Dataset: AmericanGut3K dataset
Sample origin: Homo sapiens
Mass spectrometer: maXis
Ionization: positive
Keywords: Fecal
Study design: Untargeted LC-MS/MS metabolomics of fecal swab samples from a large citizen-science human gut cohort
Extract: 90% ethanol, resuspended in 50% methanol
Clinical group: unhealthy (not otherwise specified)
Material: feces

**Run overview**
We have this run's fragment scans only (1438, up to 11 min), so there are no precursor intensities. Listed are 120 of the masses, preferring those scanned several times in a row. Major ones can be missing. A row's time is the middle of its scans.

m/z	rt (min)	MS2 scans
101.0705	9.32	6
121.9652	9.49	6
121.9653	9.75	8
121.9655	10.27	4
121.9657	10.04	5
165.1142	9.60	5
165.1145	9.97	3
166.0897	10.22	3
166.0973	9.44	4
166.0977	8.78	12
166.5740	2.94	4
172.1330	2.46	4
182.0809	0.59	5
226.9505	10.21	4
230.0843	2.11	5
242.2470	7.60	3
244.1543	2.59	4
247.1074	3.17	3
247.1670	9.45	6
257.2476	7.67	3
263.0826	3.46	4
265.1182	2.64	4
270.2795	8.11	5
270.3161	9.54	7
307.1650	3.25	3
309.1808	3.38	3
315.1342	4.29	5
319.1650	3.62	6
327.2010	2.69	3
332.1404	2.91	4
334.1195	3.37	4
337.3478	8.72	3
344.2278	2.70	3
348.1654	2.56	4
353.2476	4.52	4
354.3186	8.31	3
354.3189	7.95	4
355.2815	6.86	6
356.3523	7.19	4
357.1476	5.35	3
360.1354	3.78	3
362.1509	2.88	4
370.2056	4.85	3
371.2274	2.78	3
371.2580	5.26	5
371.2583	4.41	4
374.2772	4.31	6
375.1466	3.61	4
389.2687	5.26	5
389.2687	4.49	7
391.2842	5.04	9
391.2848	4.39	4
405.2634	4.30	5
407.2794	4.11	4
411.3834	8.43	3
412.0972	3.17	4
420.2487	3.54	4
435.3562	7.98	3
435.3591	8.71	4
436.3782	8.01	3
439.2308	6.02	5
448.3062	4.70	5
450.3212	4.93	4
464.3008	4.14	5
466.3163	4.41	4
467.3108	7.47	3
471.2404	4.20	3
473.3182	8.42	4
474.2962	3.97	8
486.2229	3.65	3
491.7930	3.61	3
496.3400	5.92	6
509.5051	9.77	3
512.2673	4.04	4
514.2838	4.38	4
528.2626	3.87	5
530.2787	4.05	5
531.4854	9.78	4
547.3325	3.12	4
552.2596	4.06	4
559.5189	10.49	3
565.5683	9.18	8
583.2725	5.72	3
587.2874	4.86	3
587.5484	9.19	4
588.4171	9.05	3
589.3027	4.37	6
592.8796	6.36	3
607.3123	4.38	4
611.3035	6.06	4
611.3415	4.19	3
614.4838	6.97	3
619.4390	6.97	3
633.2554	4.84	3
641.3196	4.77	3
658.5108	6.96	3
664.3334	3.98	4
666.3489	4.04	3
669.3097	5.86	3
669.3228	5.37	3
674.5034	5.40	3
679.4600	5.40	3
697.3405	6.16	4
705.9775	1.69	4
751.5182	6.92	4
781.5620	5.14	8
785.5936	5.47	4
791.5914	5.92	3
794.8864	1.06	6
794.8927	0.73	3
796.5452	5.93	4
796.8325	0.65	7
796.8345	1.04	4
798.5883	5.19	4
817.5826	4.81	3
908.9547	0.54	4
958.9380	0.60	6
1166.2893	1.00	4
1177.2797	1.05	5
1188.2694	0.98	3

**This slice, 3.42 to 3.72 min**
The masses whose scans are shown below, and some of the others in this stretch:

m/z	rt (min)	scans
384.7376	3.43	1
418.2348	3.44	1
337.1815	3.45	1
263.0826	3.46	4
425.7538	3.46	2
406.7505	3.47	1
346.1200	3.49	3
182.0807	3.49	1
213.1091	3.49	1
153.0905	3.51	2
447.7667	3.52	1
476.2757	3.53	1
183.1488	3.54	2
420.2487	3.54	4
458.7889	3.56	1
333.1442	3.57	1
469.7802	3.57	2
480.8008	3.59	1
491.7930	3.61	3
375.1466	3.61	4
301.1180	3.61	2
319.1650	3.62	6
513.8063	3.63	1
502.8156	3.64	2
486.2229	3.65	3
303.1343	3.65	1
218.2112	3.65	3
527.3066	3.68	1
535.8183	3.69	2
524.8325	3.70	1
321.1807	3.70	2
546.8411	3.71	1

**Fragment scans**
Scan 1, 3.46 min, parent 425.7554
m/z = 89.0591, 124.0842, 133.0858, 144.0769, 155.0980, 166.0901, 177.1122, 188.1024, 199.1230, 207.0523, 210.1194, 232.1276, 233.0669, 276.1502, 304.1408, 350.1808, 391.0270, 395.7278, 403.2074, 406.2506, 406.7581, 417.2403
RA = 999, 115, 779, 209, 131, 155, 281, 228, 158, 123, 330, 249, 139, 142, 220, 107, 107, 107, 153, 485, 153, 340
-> Fragments with one fitting formula: 133.0858 C6H13O3+, 89.0591 C4H9O2+. Often a marker: 133.0858 (polyethylene glycol unit), 89.0591 (polyethylene glycol unit); isomers are possible.

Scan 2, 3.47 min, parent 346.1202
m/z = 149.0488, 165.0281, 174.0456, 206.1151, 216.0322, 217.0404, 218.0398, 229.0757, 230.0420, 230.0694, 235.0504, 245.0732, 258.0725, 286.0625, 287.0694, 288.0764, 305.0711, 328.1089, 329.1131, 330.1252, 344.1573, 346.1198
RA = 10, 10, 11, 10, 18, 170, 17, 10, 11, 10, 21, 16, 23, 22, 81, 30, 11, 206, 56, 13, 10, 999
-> [M+H]+ of C17H16FN3O4; best candidate, uncertain: 3-oxociprofloxacin, O=C1CN(c2cc3c(cc2F)c(=O)c(C(=O)O)cn3C2CC2)CCN1. Class: Quinolines and derivatives.
Ranked candidates for C17H16FN3O4 [M+H]+: 3-oxociprofloxacin, O=C1CN(c2cc3c(cc2F)c(=O)c(C(=O)O)cn3C2CC2)CCN1 (69%) | other (31%)
Assigned peaks: 165.0281: C7H5N2O3+ (C10H12FNO lost) | 174.0456: C9H5FN3+ (C8H12O4 lost) | 217.0404: C11H6FN2O2+ (C6H11NO2 lost) | 288.0764: C14H11FN3O3+ (C3H6O lost) | 328.1089: C17H15FN3O3+ (H2O lost) | 346.1198: precursor

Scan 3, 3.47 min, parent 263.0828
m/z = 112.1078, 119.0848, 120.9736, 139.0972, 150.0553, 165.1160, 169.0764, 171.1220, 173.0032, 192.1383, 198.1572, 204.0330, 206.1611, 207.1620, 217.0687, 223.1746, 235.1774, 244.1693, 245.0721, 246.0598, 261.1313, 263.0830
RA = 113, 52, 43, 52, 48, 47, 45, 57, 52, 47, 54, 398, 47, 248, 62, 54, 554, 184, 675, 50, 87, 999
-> Composition C13H12FN2O3+; not identified further. This scan alone may not settle the call.

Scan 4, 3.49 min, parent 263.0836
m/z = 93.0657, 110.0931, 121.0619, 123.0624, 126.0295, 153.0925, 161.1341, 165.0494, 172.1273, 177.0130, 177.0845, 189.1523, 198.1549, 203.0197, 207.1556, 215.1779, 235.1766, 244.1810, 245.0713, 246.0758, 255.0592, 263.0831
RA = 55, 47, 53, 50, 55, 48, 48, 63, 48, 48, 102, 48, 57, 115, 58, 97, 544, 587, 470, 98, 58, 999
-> Losses from the precursor: H2O to 245.0713.

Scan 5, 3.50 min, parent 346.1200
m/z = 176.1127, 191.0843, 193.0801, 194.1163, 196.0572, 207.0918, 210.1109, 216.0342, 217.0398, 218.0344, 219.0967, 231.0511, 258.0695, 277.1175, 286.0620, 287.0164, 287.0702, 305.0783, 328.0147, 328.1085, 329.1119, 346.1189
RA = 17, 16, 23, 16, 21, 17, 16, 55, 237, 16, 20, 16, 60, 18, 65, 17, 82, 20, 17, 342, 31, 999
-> [M+H]+ of C17H16FN3O4; best candidate, uncertain: 3-oxociprofloxacin, O=C1CN(c2cc3c(cc2F)c(=O)c(C(=O)O)cn3C2CC2)CCN1.
Ranked candidates for C17H16FN3O4 [M+H]+: 3-oxociprofloxacin, O=C1CN(c2cc3c(cc2F)c(=O)c(C(=O)O)cn3C2CC2)CCN1 (67%) | other (33%)
Assigned peaks: 191.0843: C15H11+ (C2H6FN3O4 lost) | 218.0344: C10H5FN3O2+ (C7H12O2 lost) | 286.0620: C14H9FN3O3+ (C3H8O lost) | 287.0702: C16H12FO4+ (CH5N3 lost) | 328.1085: C17H15FN3O3+ (H2O lost) | 346.1189: precursor

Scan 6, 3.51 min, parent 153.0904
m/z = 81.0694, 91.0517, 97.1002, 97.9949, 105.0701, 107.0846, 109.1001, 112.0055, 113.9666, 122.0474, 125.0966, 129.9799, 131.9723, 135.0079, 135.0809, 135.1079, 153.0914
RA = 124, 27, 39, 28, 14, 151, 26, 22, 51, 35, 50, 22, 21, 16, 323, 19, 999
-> Ion C9H13O2+, likely [M+H]+ of C9H12O2; structure open.
Assigned peaks: 81.0694: C6H9+ (C3H4O2 lost) | 97.1002: C7H13+ (C2O2 lost) | 105.0701: C8H9+ (CH4O2 lost) | 107.0846: C8H11+ (CH2O2 lost) | 109.1001: C8H13+ (CO2 lost) | 125.0966: C8H13O+ (CO lost) | 135.0809: C9H11O+ (H2O lost) | 153.0914: precursor

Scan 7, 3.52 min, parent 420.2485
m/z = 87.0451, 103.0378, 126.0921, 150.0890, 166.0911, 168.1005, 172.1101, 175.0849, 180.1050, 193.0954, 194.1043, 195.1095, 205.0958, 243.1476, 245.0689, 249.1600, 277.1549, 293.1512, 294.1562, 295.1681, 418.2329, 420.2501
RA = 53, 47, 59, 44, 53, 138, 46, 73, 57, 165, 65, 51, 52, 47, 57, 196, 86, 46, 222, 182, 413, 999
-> Tentative composition C22H34N3O5+. This scan alone may not settle the call.
Assigned peaks: 103.0378: C4H7O3+ | 168.1005: C9H14NO2+ | 194.1043: C10H14N2O2+• | 205.0958: C11H13N2O2+ | 243.1476: C15H19N2O+ (C7H15NO4 lost) | 249.1600: C14H21N2O2+ (C8H13NO3 lost) | 277.1549: C15H21N2O3+ (C7H13NO2 lost) | 294.1562: C15H22N2O4+• | 295.1681: C20H23O2+ | 420.2501: precursor

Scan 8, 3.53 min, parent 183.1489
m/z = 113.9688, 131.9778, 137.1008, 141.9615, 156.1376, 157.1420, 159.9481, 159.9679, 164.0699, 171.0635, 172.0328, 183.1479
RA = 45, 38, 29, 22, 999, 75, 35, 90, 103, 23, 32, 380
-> Ion C10H19N2O+, likely [M+H]+ of C10H18N2O; structure open. This scan alone may not settle the call.
Assigned peaks: 156.1376: C9H18NO+ (HCN lost) | 183.1479: precursor

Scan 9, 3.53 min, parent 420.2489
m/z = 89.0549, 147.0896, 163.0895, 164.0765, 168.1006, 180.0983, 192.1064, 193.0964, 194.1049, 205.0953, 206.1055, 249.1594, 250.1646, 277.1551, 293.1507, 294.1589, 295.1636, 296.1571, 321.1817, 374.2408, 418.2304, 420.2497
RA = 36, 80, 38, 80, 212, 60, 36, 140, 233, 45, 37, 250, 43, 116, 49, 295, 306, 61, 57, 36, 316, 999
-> Tentative composition C22H34N3O5+.

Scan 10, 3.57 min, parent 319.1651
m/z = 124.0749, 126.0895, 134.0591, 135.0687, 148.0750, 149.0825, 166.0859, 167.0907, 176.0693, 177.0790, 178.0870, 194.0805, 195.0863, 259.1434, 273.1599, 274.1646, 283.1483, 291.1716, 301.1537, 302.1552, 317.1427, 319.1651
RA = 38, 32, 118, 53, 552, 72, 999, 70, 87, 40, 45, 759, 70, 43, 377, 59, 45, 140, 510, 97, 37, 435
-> Ion C17H23N2O4+, likely [M+H]+ of C17H22N2O4; structure open.
Assigned peaks: 134.0591: C8H8NO+ (C9H15NO3 lost) | 148.0750: C9H10NO+ (C8H13NO3 lost) | 166.0859: C9H12NO2+ (C8H11NO2 lost) | 176.0693: C10H10NO2+ (C7H13NO2 lost) | 194.0805: C10H12NO3+ (C7H11NO lost) | 259.1434: C15H19N2O2+ (C2H4O2 lost) | 273.1599: C16H21N2O2+ (CH2O2 lost) | 301.1537: C17H21N2O3+ (H2O lost) | 319.1651: precursor

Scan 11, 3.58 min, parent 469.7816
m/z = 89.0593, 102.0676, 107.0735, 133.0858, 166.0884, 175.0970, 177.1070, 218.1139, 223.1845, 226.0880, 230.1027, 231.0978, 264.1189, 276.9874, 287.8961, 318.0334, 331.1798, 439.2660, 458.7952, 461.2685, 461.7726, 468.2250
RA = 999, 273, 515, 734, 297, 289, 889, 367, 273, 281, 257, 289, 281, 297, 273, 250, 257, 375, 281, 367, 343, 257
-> Fragments with one fitting formula: 133.0858 C6H13O3+, 89.0593 C4H9O2+. Often a marker: 133.0858 (polyethylene glycol unit), 89.0593 (polyethylene glycol unit); isomers are possible.

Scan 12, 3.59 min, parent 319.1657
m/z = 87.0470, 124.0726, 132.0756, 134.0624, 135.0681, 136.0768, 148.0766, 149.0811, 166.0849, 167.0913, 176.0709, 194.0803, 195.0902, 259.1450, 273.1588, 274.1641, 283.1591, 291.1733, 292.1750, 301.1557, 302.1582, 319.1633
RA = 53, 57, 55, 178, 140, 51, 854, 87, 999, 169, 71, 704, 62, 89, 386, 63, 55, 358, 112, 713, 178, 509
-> Tentative composition C17H23N2O4+. This scan alone may not settle the call.

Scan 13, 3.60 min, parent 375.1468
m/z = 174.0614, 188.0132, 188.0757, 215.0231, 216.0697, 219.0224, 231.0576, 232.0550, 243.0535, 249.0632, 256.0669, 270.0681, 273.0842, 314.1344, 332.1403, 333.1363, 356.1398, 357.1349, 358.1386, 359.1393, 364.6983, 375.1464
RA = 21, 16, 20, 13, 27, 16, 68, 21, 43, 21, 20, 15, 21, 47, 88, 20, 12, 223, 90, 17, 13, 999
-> Losses from the precursor: H2O to 357.1349, HNCO to 332.1403.

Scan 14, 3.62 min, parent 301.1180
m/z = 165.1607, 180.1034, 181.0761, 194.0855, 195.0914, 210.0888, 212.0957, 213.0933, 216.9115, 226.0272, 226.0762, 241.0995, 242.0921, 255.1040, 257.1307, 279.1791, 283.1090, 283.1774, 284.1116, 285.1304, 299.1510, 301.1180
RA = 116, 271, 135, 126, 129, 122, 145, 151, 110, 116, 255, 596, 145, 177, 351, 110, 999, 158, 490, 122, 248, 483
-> Tentative composition C16H17N2O4+.

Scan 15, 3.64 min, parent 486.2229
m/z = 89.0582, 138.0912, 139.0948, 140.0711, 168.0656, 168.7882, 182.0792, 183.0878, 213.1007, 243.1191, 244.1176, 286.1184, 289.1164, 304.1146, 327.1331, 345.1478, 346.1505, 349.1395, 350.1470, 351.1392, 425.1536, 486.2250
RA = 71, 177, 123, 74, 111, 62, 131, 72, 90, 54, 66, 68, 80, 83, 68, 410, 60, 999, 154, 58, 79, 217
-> Ion C25H32N3O7+, likely [M+H]+ of C25H31N3O7; structure open. This scan alone may not settle the call.
Assigned peaks: 138.0912: C8H12NO+ | 140.0711: C7H10NO2+ | 168.0656: C8H10NO3+ | 213.1007: C13H13N2O+ | 244.1176: C11H18NO5+ | 286.1184: C15H16N3O3+ | 289.1164: C15H17N2O4+ (C10H15NO3 lost) | 327.1331: C18H19N2O4+ (C7H13NO3 lost) | 345.1478: C23H21O3+ | 349.1395: C17H21N2O6+ (C8H11NO lost) | 350.1470: C17H22N2O6+• | 486.2250: precursor

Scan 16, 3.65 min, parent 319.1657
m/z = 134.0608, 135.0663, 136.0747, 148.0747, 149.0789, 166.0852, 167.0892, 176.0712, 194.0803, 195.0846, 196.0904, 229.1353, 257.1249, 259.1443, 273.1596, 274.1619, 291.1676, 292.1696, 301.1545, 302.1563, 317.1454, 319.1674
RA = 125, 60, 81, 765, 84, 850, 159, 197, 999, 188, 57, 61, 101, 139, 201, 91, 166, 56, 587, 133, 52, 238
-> Ion C17H23N2O4+, likely [M+H]+ of C17H22N2O4; structure open.
Assigned peaks: 136.0747: C8H10NO+ (C9H13NO3 lost) | 148.0747: C9H10NO+ (C8H13NO3 lost) | 166.0852: C9H12NO2+ (C8H11NO2 lost) | 194.0803: C10H12NO3+ (C7H11NO lost) | 259.1443: C15H19N2O2+ (C2H4O2 lost) | 273.1596: C16H21N2O2+ (CH2O2 lost) | 301.1545: C17H21N2O3+ (H2O lost) | 319.1674: precursor

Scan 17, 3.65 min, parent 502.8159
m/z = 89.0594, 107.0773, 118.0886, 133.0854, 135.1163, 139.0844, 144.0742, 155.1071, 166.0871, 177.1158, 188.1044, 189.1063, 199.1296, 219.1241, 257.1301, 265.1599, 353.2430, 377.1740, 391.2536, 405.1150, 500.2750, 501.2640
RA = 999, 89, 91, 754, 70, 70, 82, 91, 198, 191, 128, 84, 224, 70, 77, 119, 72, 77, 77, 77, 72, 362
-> Fragments with one fitting formula: 135.1163 C10H15+, 133.0854 C6H13O3+, 89.0594 C4H9O2+. Often a marker: 133.0854 (polyethylene glycol unit), 89.0594 (polyethylene glycol unit); isomers are possible.

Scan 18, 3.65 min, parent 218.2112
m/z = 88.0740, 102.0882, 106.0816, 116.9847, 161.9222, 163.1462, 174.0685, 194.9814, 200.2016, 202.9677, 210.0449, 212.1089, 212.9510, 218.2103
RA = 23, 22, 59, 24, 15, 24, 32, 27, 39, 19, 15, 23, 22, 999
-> Tentative composition C12H28NO2+.

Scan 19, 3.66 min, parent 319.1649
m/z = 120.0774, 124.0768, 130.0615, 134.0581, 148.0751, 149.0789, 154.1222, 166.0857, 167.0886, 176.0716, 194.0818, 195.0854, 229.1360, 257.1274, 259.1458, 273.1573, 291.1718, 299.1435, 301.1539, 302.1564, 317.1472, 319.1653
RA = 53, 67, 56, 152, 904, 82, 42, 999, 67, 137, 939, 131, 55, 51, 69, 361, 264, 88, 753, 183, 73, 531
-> Ion C17H23N2O4+, likely [M+H]+ of C17H22N2O4; structure open. This scan alone may not settle the call.
Ranked candidates for C17H22N2O4 [M+H]+: CCc1c(Cc2[nH]c(C(=O)O)c(C)c2CC)[nH]c(C(=O)O)c1C (10%) | other (90%)
Assigned peaks: 148.0751: C9H10NO+ (C8H13NO3 lost) | 154.1222: C9H16NO+ (C8H7NO3 lost) | 166.0857: C9H12NO2+ (C8H11NO2 lost) | 257.1274: C15H17N2O2+ (C2H6O2 lost) | 301.1539: C17H21N2O3+ (H2O lost) | 319.1653: precursor

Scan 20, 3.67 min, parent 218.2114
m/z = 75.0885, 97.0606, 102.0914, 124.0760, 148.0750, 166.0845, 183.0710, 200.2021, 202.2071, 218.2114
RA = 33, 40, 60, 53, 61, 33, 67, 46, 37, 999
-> Ion C12H28NO2+, likely [M+H]+ of C12H27NO2; structure open.

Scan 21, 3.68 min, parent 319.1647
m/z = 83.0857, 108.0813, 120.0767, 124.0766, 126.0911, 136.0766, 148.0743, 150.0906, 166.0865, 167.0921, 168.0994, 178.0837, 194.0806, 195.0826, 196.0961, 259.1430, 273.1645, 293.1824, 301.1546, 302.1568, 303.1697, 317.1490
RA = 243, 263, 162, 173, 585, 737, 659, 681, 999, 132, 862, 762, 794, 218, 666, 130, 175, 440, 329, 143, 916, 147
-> Ion C17H23N2O4+, likely [M+H]+ of C17H22N2O4; structure open. This scan alone may not settle the call.
Assigned peaks: 83.0857: C6H11+ | 108.0813: C7H10N+ | 126.0911: C7H12NO+ (C10H11NO3 lost) | 148.0743: C9H10NO+ (C8H13NO3 lost) | 150.0906: C9H12NO+ (C8H11NO3 lost) | 166.0865: C9H12NO2+ (C8H11NO2 lost) | 194.0806: C10H12NO3+ (C7H11NO lost) | 196.0961: C10H14NO3+ (C7H9NO lost) | 259.1430: C15H19N2O2+ (C2H4O2 lost) | 301.1546: C17H21N2O3+ (H2O lost)

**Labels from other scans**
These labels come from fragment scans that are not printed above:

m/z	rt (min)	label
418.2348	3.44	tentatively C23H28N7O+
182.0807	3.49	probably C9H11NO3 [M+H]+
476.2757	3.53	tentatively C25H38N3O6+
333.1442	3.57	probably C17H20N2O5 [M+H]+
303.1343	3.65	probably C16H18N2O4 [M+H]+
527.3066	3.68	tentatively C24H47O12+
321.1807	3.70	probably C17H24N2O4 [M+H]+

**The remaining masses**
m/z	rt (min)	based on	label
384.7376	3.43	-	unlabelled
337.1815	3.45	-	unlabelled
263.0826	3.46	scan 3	probably C13H12FN2O3+
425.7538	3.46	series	likely an ethoxylated polymer, in a series with steps of C2H4O
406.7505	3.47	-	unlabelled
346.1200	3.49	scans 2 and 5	tentatively 3-oxociprofloxacin, C17H16FN3O4 [M+H]+
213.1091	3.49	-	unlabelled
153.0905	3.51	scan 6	probably C9H12O2 [M+H]+
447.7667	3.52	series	likely an ethoxylated polymer, in a series with steps of C2H4O
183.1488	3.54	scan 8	probably C10H18N2O [M+H]+
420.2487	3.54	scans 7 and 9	tentatively C22H34N3O5+
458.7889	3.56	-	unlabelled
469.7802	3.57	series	likely an ethoxylated polymer, in a series with steps of C2H4O
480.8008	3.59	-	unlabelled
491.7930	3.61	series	likely an ethoxylated polymer, in a series with steps of C2H4O
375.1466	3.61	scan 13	unlabelled
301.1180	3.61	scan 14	tentatively C16H17N2O4+
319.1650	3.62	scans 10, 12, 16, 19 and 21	probably C17H22N2O4 [M+H]+
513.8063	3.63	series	likely an ethoxylated polymer, in a series with steps of C2H4O
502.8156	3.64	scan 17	unlabelled
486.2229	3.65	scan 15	probably C25H31N3O7 [M+H]+
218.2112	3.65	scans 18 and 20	probably C12H27NO2 [M+H]+
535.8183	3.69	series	likely an ethoxylated polymer, in a series with steps of C2H4O
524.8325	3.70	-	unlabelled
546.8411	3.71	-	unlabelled